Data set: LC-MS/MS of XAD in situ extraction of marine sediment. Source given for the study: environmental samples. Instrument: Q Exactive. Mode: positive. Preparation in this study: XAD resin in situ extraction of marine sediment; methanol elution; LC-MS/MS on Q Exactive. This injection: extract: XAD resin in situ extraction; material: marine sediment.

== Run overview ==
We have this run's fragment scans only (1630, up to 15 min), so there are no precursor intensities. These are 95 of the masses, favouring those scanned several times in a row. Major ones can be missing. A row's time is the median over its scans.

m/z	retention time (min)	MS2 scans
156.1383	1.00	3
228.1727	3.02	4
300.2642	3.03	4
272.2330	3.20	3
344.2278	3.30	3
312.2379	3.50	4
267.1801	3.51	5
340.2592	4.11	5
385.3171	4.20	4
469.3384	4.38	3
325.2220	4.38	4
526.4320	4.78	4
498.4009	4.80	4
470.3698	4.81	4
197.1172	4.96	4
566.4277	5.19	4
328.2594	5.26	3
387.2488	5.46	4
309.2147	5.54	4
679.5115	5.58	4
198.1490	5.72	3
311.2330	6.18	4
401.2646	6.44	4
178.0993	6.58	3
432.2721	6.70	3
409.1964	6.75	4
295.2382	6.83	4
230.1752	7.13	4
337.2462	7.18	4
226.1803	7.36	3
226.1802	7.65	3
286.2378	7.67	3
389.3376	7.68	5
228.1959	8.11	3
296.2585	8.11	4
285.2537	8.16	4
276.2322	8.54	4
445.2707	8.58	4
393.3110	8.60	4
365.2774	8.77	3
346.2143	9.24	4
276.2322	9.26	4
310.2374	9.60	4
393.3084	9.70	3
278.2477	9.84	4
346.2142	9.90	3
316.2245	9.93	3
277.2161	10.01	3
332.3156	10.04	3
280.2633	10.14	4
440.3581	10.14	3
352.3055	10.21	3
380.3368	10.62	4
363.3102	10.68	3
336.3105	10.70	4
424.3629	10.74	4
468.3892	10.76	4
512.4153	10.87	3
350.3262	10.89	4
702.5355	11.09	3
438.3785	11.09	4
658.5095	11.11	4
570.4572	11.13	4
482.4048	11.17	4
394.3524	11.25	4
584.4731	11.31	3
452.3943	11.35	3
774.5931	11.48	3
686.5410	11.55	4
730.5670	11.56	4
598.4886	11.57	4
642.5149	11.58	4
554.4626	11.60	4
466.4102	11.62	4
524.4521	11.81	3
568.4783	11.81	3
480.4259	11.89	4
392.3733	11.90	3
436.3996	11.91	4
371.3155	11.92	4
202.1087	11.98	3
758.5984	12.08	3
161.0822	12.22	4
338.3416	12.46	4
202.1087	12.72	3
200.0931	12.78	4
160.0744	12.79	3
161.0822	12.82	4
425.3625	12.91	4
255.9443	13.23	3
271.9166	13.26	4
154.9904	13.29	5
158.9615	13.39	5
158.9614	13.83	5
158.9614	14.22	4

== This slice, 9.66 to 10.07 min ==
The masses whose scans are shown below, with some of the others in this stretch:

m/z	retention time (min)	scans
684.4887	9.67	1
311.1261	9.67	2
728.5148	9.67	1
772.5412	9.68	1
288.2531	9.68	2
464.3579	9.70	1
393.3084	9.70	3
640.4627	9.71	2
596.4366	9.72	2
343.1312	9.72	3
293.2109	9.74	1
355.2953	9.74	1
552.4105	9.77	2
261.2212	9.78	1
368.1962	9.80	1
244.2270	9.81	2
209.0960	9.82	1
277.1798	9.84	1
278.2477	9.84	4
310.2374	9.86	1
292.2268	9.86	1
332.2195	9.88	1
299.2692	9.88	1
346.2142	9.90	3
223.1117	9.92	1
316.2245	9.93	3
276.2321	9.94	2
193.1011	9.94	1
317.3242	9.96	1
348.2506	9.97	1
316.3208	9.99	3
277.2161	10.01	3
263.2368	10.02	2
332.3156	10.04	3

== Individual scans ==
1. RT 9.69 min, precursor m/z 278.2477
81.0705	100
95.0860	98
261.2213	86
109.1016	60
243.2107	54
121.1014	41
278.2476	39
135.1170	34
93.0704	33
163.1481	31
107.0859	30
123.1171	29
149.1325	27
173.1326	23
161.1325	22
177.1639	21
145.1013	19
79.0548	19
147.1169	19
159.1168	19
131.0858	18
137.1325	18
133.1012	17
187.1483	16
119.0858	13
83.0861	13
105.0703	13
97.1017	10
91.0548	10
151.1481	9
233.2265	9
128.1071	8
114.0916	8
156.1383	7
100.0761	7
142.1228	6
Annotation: Composition C18H32NO+; not identified further. Estimated probability 0.96.
Peak assignments: 278.2476 C18H32NO+ (precursor); 261.2213 C18H29O+ loss of NH3; 243.2107 C18H27+ loss of H2O + NH3; 233.2265 C17H29+ loss of CH3NO; 177.1639 C13H21+; 163.1481 C12H19+; 161.1325 C12H17+; 156.1383 C9H18NO+; 151.1481 C11H19+; 149.1325 C11H17+; 147.1169 C11H15+; 145.1013 C11H13+; 142.1228 C8H16NO+; 137.1325 C10H17+; 135.1170 C10H15+; 133.1012 C10H13+; 131.0858 C10H11+; 128.1071 C7H14NO+; 123.1171 C9H15+; 121.1014 C9H13+; 119.0858 C9H11+; 114.0916 C6H12NO+; 109.1016 C8H13+; 107.0859 C8H11+; 105.0703 C8H9+; 100.0761 C5H10NO+; 97.1017 C7H13+; 95.0860 C7H11+; 93.0704 C7H9+; 91.0548 C7H7+; 83.0861 C6H11+; 81.0705 C6H9+; 79.0548 C6H7+

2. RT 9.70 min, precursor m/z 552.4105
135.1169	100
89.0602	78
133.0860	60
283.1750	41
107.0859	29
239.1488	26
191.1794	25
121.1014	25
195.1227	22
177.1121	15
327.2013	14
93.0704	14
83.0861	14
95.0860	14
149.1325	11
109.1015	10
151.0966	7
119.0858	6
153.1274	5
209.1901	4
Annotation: Tentative composition C28H58NO9+. Estimated probability 0.64.
Peak assignments: 327.2013 C14H31O8+; 283.1750 C12H27O7+; 239.1488 C10H23O6+; 209.1901 C14H25O+; 195.1227 C8H19O5+; 191.1794 C14H23+; 177.1121 C8H17O4+; 153.1274 C10H17O+; 151.0966 C6H15O4+; 149.1325 C11H17+; 135.1169 C10H15+; 133.0860 C6H13O3+; 121.1014 C9H13+; 119.0858 C9H11+; 109.1015 C8H13+; 107.0859 C8H11+; 95.0860 C7H11+; 93.0704 C7H9+; 89.0602 C4H9O2+; 83.0861 C6H11+

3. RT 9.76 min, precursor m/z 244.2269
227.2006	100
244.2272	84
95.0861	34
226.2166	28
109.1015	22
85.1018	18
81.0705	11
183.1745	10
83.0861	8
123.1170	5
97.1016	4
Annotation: Tentatively N-lauroylethanolamine, CCCCCCCCCCCC(=O)NCCO or a related isomer (C14H29NO2, [M+H]+). Estimated probability 0.52. Class: Organonitrogen compounds.
Peak assignments: 244.2272 C14H30NO2+ (precursor); 227.2006 C14H27O2+ loss of NH3; 226.2166 C14H28NO+ loss of H2O; 183.1745 C12H23O+ loss of C2H7NO; 123.1170 C9H15+; 109.1015 C8H13+; 97.1016 C7H13+; 95.0861 C7H11+; 85.1018 C6H13+; 83.0861 C6H11+; 81.0705 C6H9+

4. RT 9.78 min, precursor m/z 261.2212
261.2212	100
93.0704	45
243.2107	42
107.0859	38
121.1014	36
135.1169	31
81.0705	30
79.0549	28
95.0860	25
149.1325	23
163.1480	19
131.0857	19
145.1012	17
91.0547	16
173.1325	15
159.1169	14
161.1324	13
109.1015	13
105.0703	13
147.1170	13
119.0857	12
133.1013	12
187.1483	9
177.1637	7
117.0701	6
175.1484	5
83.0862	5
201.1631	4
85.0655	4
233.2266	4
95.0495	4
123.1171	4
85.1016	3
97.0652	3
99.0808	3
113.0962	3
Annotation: Composition C18H29O+; not identified further. Estimated probability 1.00. Class: Fatty Acyls.
Peak assignments: 261.2212 C18H29O+ (precursor); 243.2107 C18H27+ loss of H2O; 233.2266 C17H29+ loss of CO; 187.1483 C14H19+ loss of C4H10O; 177.1637 C13H21+ loss of C5H8O; 175.1484 C13H19+ loss of C5H10O; 173.1325 C13H17+ loss of C5H12O; 163.1480 C12H19+ loss of C6H10O; 161.1324 C12H17+; 159.1169 C12H15+; 149.1325 C11H17+; 147.1170 C11H15+; 145.1012 C11H13+; 135.1169 C10H15+; 133.1013 C10H13+; 131.0857 C10H11+; 123.1171 C9H15+; 121.1014 C9H13+; 119.0857 C9H11+; 117.0701 C9H9+; 113.0962 C7H13O+; 109.1015 C8H13+; 107.0859 C8H11+; 105.0703 C8H9+; 99.0808 C6H11O+; 97.0652 C6H9O+; 95.0860 C7H11+; 95.0495 C6H7O+; 93.0704 C7H9+; 91.0547 C7H7+; 85.1016 C6H13+; 85.0655 C5H9O+; 83.0862 C6H11+; 81.0705 C6H9+; 79.0549 C6H7+

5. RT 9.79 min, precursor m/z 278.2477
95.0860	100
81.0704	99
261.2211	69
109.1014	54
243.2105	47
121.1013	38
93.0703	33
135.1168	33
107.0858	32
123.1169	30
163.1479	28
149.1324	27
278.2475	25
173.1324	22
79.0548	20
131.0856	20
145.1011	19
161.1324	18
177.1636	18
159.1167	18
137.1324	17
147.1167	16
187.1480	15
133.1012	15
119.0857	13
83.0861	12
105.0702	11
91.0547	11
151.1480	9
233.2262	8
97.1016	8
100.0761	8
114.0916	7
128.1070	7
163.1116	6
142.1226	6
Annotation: Composition C18H32NO+; not identified further. Estimated probability 0.96.
Peak assignments: 278.2475 C18H32NO+ (precursor); 261.2211 C18H29O+ loss of NH3; 243.2105 C18H27+ loss of H2O + NH3; 233.2262 C17H29+ loss of CH3NO; 177.1636 C13H21+; 163.1479 C12H19+; 163.1116 C11H15O+; 161.1324 C12H17+; 151.1480 C11H19+; 149.1324 C11H17+; 147.1167 C11H15+; 145.1011 C11H13+; 142.1226 C8H16NO+; 137.1324 C10H17+; 135.1168 C10H15+; 133.1012 C10H13+; 131.0856 C10H11+; 128.1070 C7H14NO+; 123.1169 C9H15+; 121.1013 C9H13+; 119.0857 C9H11+; 114.0916 C6H12NO+; 109.1014 C8H13+; 107.0858 C8H11+; 105.0702 C8H9+; 100.0761 C5H10NO+; 97.1016 C7H13+; 95.0860 C7H11+; 93.0703 C7H9+; 91.0547 C7H7+; 83.0861 C6H11+; 81.0704 C6H9+; 79.0548 C6H7+

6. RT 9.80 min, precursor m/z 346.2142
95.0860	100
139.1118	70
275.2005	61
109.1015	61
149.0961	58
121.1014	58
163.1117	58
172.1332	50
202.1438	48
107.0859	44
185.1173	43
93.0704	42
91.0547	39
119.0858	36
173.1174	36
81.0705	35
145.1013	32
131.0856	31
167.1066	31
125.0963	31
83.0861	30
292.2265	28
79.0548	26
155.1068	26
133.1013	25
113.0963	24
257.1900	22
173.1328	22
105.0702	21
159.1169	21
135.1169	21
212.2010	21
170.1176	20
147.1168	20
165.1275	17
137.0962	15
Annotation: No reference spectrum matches. No formula scored well. Small ions: 173.1328 C13H17+, 173.1174 C9H17O3+, 172.1332 C9H18NO2+, 170.1176 C9H16NO2+, 165.1275 C11H17O+, 163.1117 C11H15O+, 159.1169 C12H15+, 155.1068 C9H15O2+, 149.0961 C10H13O+, 147.1168 C11H15+, 145.1013 C11H13+, 139.1118 C9H15O+, 137.0962 C9H13O+, 135.1169 C10H15+, 133.1013 C10H13+, 131.0856 C10H11+, 125.0963 C8H13O+, 121.1014 C9H13+, 119.0858 C9H11+, 113.0963 C7H13O+, 109.1015 C8H13+, 107.0859 C8H11+, 105.0702 C8H9+, 95.0860 C7H11+, 93.0704 C7H9+, 91.0547 C7H7+, 83.0861 C6H11+, 81.0705 C6H9+, 79.0548 C6H7+. Possible markers: 91.0547 (benzyl or tropylium).

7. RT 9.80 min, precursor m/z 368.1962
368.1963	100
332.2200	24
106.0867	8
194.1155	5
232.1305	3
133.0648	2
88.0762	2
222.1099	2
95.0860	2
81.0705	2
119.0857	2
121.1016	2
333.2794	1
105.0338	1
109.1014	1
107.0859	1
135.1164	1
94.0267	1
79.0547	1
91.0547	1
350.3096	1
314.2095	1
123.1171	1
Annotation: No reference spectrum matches. No formula scored well. Precursor loses HCl to 332.2200. Small ions: 121.1016 C9H13+, 119.0857 C9H11+, 109.1014 C8H13+, 106.0867 C4H12NO2+, 95.0860 C7H11+, 88.0762 C4H10NO+, 81.0705 C6H9+.

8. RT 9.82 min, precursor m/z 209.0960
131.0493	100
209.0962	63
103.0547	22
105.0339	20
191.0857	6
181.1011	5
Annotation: Ion C15H13O+, likely [M+H]+ of C15H12O; structure open. Estimated probability 1.00. Class: Linear 1,3-diarylpropanoids.
Peak assignments: 209.0962 C15H13O+ (precursor); 191.0857 C15H11+ loss of H2O; 181.1011 C14H13+ loss of CO; 131.0493 C9H7O+ loss of C6H6; 105.0339 C7H5O+; 103.0547 C8H7+
Structure candidates for C15H12O [M+H]+, most likely first: Chalcone, O=C(C=Cc1ccccc1)c1ccccc1 49%; something else 51%

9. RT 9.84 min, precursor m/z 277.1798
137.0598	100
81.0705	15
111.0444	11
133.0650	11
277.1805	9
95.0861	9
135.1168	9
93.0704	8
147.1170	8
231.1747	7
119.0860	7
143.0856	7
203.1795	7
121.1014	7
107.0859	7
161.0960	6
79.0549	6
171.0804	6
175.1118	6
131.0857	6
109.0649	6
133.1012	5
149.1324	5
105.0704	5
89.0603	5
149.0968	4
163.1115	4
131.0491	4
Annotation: Composition C17H25O3+; not identified further. Estimated probability 1.00.
Peak assignments: 277.1805 C17H25O3+ (precursor); 231.1747 C16H23O+ loss of CH2O2; 203.1795 C15H23+ loss of C2H2O3; 175.1118 C12H15O+; 163.1115 C11H15O+; 161.0960 C11H13O+; 149.1324 C11H17+; 149.0968 C10H13O+; 147.1170 C11H15+; 143.0856 C11H11+; 137.0598 C8H9O2+; 135.1168 C10H15+; 133.1012 C10H13+; 133.0650 C9H9O+; 131.0857 C10H11+; 131.0491 C9H7O+; 121.1014 C9H13+; 119.0860 C9H11+; 111.0444 C6H7O2+; 109.0649 C7H9O+; 107.0859 C8H11+; 105.0704 C8H9+; 95.0861 C7H11+; 93.0704 C7H9+; 81.0705 C6H9+; 79.0549 C6H7+

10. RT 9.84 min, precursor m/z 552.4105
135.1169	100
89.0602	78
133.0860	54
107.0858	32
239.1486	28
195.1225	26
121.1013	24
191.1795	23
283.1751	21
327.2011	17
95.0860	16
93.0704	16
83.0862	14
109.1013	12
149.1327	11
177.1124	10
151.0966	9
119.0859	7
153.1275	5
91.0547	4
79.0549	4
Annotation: Tentative composition C28H58NO9+. Estimated probability 0.64.
Peak assignments: 327.2011 C14H31O8+; 283.1751 C12H27O7+; 239.1486 C10H23O6+; 195.1225 C8H19O5+; 191.1795 C14H23+; 177.1124 C8H17O4+; 153.1275 C10H17O+; 151.0966 C6H15O4+; 149.1327 C11H17+; 135.1169 C10H15+; 133.0860 C6H13O3+; 121.1013 C9H13+; 119.0859 C9H11+; 109.1013 C8H13+; 107.0858 C8H11+; 95.0860 C7H11+; 93.0704 C7H9+; 91.0547 C7H7+; 89.0602 C4H9O2+; 83.0862 C6H11+; 79.0549 C6H7+

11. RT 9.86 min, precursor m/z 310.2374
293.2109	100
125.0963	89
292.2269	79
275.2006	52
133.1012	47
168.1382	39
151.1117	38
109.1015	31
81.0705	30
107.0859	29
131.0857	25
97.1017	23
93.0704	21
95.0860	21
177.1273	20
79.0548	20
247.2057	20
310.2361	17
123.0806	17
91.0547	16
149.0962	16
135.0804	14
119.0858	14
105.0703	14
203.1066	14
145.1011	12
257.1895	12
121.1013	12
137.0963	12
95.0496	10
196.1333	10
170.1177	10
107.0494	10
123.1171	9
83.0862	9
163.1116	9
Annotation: Composition C18H32NO3+; not identified further. Estimated probability 1.00.
Peak assignments: 310.2361 C18H32NO3+ (precursor); 293.2109 C18H29O3+ loss of NH3; 292.2269 C18H30NO2+ loss of H2O; 275.2006 C18H27O2+ loss of H2O + NH3; 247.2057 C17H27O+ loss of CH5NO2; 196.1333 C11H18NO2+; 177.1273 C12H17O+; 170.1177 C9H16NO2+; 168.1382 C10H18NO+; 163.1116 C11H15O+; 151.1117 C10H15O+; 149.0962 C10H13O+; 145.1011 C11H13+; 137.0963 C9H13O+; 135.0804 C9H11O+; 133.1012 C10H13+; 131.0857 C10H11+; 125.0963 C8H13O+; 123.1171 C9H15+; 123.0806 C8H11O+; 121.1013 C9H13+; 119.0858 C9H11+; 109.1015 C8H13+; 107.0859 C8H11+; 107.0494 C7H7O+; 105.0703 C8H9+; 97.1017 C7H13+; 95.0860 C7H11+; 95.0496 C6H7O+; 93.0704 C7H9+; 91.0547 C7H7+; 83.0862 C6H11+; 81.0705 C6H9+; 79.0548 C6H7+

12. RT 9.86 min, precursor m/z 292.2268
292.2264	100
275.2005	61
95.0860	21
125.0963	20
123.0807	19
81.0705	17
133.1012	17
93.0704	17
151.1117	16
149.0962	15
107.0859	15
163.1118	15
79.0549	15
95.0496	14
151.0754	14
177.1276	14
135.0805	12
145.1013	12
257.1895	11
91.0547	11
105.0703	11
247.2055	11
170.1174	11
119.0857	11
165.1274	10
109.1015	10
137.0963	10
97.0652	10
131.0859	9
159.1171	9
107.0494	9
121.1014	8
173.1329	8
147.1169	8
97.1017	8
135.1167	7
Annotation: Composition C18H30NO2+; not identified further. Estimated probability 0.97.
Peak assignments: 292.2264 C18H30NO2+ (precursor); 275.2005 C18H27O2+ loss of NH3; 247.2055 C17H27O+ loss of CH3NO; 177.1276 C12H17O+; 173.1329 C13H17+; 170.1174 C9H16NO2+; 165.1274 C11H17O+; 163.1118 C11H15O+; 159.1171 C12H15+; 151.1117 C10H15O+; 151.0754 C9H11O2+; 149.0962 C10H13O+; 147.1169 C11H15+; 145.1013 C11H13+; 137.0963 C9H13O+; 135.1167 C10H15+; 135.0805 C9H11O+; 133.1012 C10H13+; 131.0859 C10H11+; 125.0963 C8H13O+; 123.0807 C8H11O+; 121.1014 C9H13+; 119.0857 C9H11+; 109.1015 C8H13+; 107.0859 C8H11+; 107.0494 C7H7O+; 105.0703 C8H9+; 97.1017 C7H13+; 97.0652 C6H9O+; 95.0860 C7H11+; 95.0496 C6H7O+; 93.0704 C7H9+; 91.0547 C7H7+; 81.0705 C6H9+; 79.0549 C6H7+

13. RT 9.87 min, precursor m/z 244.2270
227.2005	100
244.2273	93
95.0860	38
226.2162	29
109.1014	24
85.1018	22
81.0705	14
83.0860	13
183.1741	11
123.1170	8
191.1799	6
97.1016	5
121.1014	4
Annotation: Tentatively N-lauroylethanolamine, CCCCCCCCCCCC(=O)NCCO or a related isomer (C14H29NO2, [M+H]+). Estimated probability 0.51. Class: Organonitrogen compounds.
Peak assignments: 244.2273 C14H30NO2+ (precursor); 227.2005 C14H27O2+ loss of NH3; 226.2162 C14H28NO+ loss of H2O; 191.1799 C14H23+ loss of 2 H2O + NH3; 183.1741 C12H23O+ loss of C2H7NO; 123.1170 C9H15+; 121.1014 C9H13+; 109.1014 C8H13+; 97.1016 C7H13+; 95.0860 C7H11+; 85.1018 C6H13+; 83.0860 C6H11+; 81.0705 C6H9+

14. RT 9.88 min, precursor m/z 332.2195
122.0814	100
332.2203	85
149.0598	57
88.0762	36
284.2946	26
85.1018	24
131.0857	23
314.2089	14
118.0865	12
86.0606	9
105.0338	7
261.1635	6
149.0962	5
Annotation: Composition C18H31NNaO3+; not identified further. Another ion of the same compound would help confirm this. Estimated probability 0.98.
Peak assignments: 332.2203 C18H31NNaO3+ (precursor); 314.2089 C18H29NNaO2+ loss of H2O; 149.0962 C10H13O+; 149.0598 C9H9O2+; 131.0857 C10H11+; 122.0814 C4H12NO3+; 118.0865 C5H12NO2+; 105.0338 C7H5O+; 88.0762 C4H10NO+; 86.0606 C4H8NO+; 85.1018 C6H13+

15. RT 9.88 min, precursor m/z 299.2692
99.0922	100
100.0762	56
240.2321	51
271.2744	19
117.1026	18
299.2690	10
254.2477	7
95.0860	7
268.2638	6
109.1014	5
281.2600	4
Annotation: Ion C17H35N2O2+, likely [M+H]+ of C17H34N2O2; structure open. Estimated probability 0.93.
Peak assignments: 299.2690 C17H35N2O2+ (precursor); 281.2600 C17H33N2O+ loss of H2O; 271.2744 C16H35N2O+ loss of CO; 254.2477 C16H32NO+ loss of CH3NO; 240.2321 C15H30NO+ loss of C2H5NO; 117.1026 C5H13N2O+; 109.1014 C8H13+; 100.0762 C5H10NO+; 99.0922 C5H11N2+; 95.0860 C7H11+
Structure candidates for C17H34N2O2 [M+H]+, most likely first: CCCCCCCCCCCC(=O)NCCCN(C)C=O (in silico) 8%; CCCCCCCCCCCC(=O)NCCCCNC=O (in silico) 3%; something else 89%

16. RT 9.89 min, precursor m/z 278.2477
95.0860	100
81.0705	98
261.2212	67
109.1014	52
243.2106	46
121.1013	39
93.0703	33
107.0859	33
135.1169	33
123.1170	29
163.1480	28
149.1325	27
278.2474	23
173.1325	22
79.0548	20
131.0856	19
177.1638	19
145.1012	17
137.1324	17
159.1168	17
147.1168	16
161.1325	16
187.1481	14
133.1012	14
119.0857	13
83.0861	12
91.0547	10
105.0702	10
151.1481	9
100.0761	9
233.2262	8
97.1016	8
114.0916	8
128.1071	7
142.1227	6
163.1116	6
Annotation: Composition C18H32NO+; not identified further. Estimated probability 0.96.
Peak assignments: 278.2474 C18H32NO+ (precursor); 261.2212 C18H29O+ loss of NH3; 243.2106 C18H27+ loss of H2O + NH3; 233.2262 C17H29+ loss of CH3NO; 177.1638 C13H21+; 163.1480 C12H19+; 163.1116 C11H15O+; 161.1325 C12H17+; 151.1481 C11H19+; 149.1325 C11H17+; 147.1168 C11H15+; 145.1012 C11H13+; 142.1227 C8H16NO+; 137.1324 C10H17+; 135.1169 C10H15+; 133.1012 C10H13+; 131.0856 C10H11+; 128.1071 C7H14NO+; 123.1170 C9H15+; 121.1013 C9H13+; 119.0857 C9H11+; 114.0916 C6H12NO+; 109.1014 C8H13+; 107.0859 C8H11+; 105.0702 C8H9+; 100.0761 C5H10NO+; 97.1016 C7H13+; 95.0860 C7H11+; 93.0703 C7H9+; 91.0547 C7H7+; 83.0861 C6H11+; 81.0705 C6H9+; 79.0548 C6H7+

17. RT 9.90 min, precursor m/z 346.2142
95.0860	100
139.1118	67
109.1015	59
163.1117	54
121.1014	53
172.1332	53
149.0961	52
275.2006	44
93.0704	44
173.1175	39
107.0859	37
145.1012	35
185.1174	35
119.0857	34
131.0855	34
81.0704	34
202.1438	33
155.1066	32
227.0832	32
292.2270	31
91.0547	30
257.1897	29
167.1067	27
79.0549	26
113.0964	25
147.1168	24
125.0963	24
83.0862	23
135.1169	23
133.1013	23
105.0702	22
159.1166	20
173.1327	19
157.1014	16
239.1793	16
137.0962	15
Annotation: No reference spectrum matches. Candidate ion formulas, none certain: C17H33NO4P+ 0.09. Small ions: 173.1327 C13H17+, 173.1175 C9H17O3+, 172.1332 C9H18NO2+, 163.1117 C11H15O+, 157.1014 C12H13+, 155.1066 C9H15O2+, 149.0961 C10H13O+, 147.1168 C11H15+, 145.1012 C11H13+, 139.1118 C9H15O+, 137.0962 C9H13O+, 135.1169 C10H15+, 133.1013 C10H13+, 131.0855 C10H11+, 125.0963 C8H13O+, 121.1014 C9H13+, 119.0857 C9H11+, 113.0964 C7H13O+, 109.1015 C8H13+, 107.0859 C8H11+, 105.0702 C8H9+, 95.0860 C7H11+, 93.0704 C7H9+, 91.0547 C7H7+, 83.0862 C6H11+, 81.0704 C6H9+, 79.0549 C6H7+. Possible markers: 91.0547 (benzyl or tropylium).

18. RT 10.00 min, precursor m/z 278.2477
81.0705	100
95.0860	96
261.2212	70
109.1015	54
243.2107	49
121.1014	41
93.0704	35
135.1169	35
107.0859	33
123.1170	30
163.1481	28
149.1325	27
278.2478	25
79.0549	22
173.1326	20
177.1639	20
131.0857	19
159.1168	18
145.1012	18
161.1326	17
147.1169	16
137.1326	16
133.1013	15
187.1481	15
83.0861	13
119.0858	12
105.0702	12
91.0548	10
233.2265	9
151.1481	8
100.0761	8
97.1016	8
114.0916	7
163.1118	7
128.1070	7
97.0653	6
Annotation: Composition C18H32NO+; not identified further. Estimated probability 0.96.
Peak assignments: 278.2478 C18H32NO+ (precursor); 261.2212 C18H29O+ loss of NH3; 243.2107 C18H27+ loss of H2O + NH3; 233.2265 C17H29+ loss of CH3NO; 177.1639 C13H21+; 163.1481 C12H19+; 163.1118 C11H15O+; 161.1326 C12H17+; 151.1481 C11H19+; 149.1325 C11H17+; 147.1169 C11H15+; 145.1012 C11H13+; 137.1326 C10H17+; 135.1169 C10H15+; 133.1013 C10H13+; 131.0857 C10H11+; 128.1070 C7H14NO+; 123.1170 C9H15+; 121.1014 C9H13+; 119.0858 C9H11+; 114.0916 C6H12NO+; 109.1015 C8H13+; 107.0859 C8H11+; 105.0702 C8H9+; 100.0761 C5H10NO+; 97.1016 C7H13+; 97.0653 C6H9O+; 95.0860 C7H11+; 93.0704 C7H9+; 91.0548 C7H7+; 83.0861 C6H11+; 81.0705 C6H9+; 79.0549 C6H7+

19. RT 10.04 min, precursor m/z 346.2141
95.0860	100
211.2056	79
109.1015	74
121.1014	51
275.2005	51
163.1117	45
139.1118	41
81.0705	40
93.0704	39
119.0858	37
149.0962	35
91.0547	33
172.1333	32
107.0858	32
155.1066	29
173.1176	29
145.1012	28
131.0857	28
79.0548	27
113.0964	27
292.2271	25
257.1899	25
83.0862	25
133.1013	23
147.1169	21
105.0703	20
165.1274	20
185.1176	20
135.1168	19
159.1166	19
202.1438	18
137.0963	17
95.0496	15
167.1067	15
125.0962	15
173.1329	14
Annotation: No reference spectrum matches. Candidate ion formulas, none certain: C17H33NO4P+ 0.13. Small ions: 173.1329 C13H17+, 173.1176 C9H17O3+, 172.1333 C9H18NO2+, 165.1274 C11H17O+, 163.1117 C11H15O+, 155.1066 C9H15O2+, 149.0962 C10H13O+, 147.1169 C11H15+, 145.1012 C11H13+, 139.1118 C9H15O+, 137.0963 C9H13O+, 135.1168 C10H15+, 133.1013 C10H13+, 131.0857 C10H11+, 125.0962 C8H13O+, 121.1014 C9H13+, 119.0858 C9H11+, 113.0964 C7H13O+, 109.1015 C8H13+, 107.0858 C8H11+, 105.0703 C8H9+, 95.0860 C7H11+, 95.0496 C6H7O+, 93.0704 C7H9+, 91.0547 C7H7+, 83.0862 C6H11+, 81.0705 C6H9+, 79.0548 C6H7+. Possible markers: 91.0547 (benzyl or tropylium).

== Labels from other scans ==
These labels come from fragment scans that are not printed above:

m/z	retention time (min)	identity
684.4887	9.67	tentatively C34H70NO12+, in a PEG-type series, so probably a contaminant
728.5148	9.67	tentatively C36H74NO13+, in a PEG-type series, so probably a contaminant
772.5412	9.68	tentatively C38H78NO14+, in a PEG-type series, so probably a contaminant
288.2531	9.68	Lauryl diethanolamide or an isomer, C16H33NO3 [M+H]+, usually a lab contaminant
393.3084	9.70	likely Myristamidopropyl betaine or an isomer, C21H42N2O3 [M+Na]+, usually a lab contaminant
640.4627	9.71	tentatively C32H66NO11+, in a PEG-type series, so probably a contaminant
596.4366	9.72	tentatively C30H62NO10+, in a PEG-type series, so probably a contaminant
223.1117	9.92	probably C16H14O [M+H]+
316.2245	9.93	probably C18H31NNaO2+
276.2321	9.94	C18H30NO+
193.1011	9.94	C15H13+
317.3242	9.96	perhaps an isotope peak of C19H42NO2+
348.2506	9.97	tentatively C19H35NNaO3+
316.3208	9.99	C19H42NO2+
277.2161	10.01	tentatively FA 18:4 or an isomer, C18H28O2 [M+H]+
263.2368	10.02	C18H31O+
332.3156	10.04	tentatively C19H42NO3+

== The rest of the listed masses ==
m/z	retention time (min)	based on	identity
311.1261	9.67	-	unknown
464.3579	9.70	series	likely a PEG-type polymer or detergent, in a series 44.026 Da apart in neutral mass
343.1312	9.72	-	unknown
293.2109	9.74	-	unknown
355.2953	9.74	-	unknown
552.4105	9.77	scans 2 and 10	tentatively C28H58NO9+, in a PEG-type series, so probably a contaminant
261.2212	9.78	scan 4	C18H29O+
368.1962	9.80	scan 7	unknown
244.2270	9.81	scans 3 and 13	tentatively N-lauroylethanolamine or an isomer, C14H29NO2 [M+H]+
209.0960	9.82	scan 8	probably C15H12O [M+H]+
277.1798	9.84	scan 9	C17H25O3+
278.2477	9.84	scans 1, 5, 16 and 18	C18H32NO+
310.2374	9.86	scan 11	C18H32NO3+
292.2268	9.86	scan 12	C18H30NO2+
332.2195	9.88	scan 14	probably C18H31NNaO3+
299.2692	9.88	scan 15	probably C17H34N2O2 [M+H]+
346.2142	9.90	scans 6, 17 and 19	unknown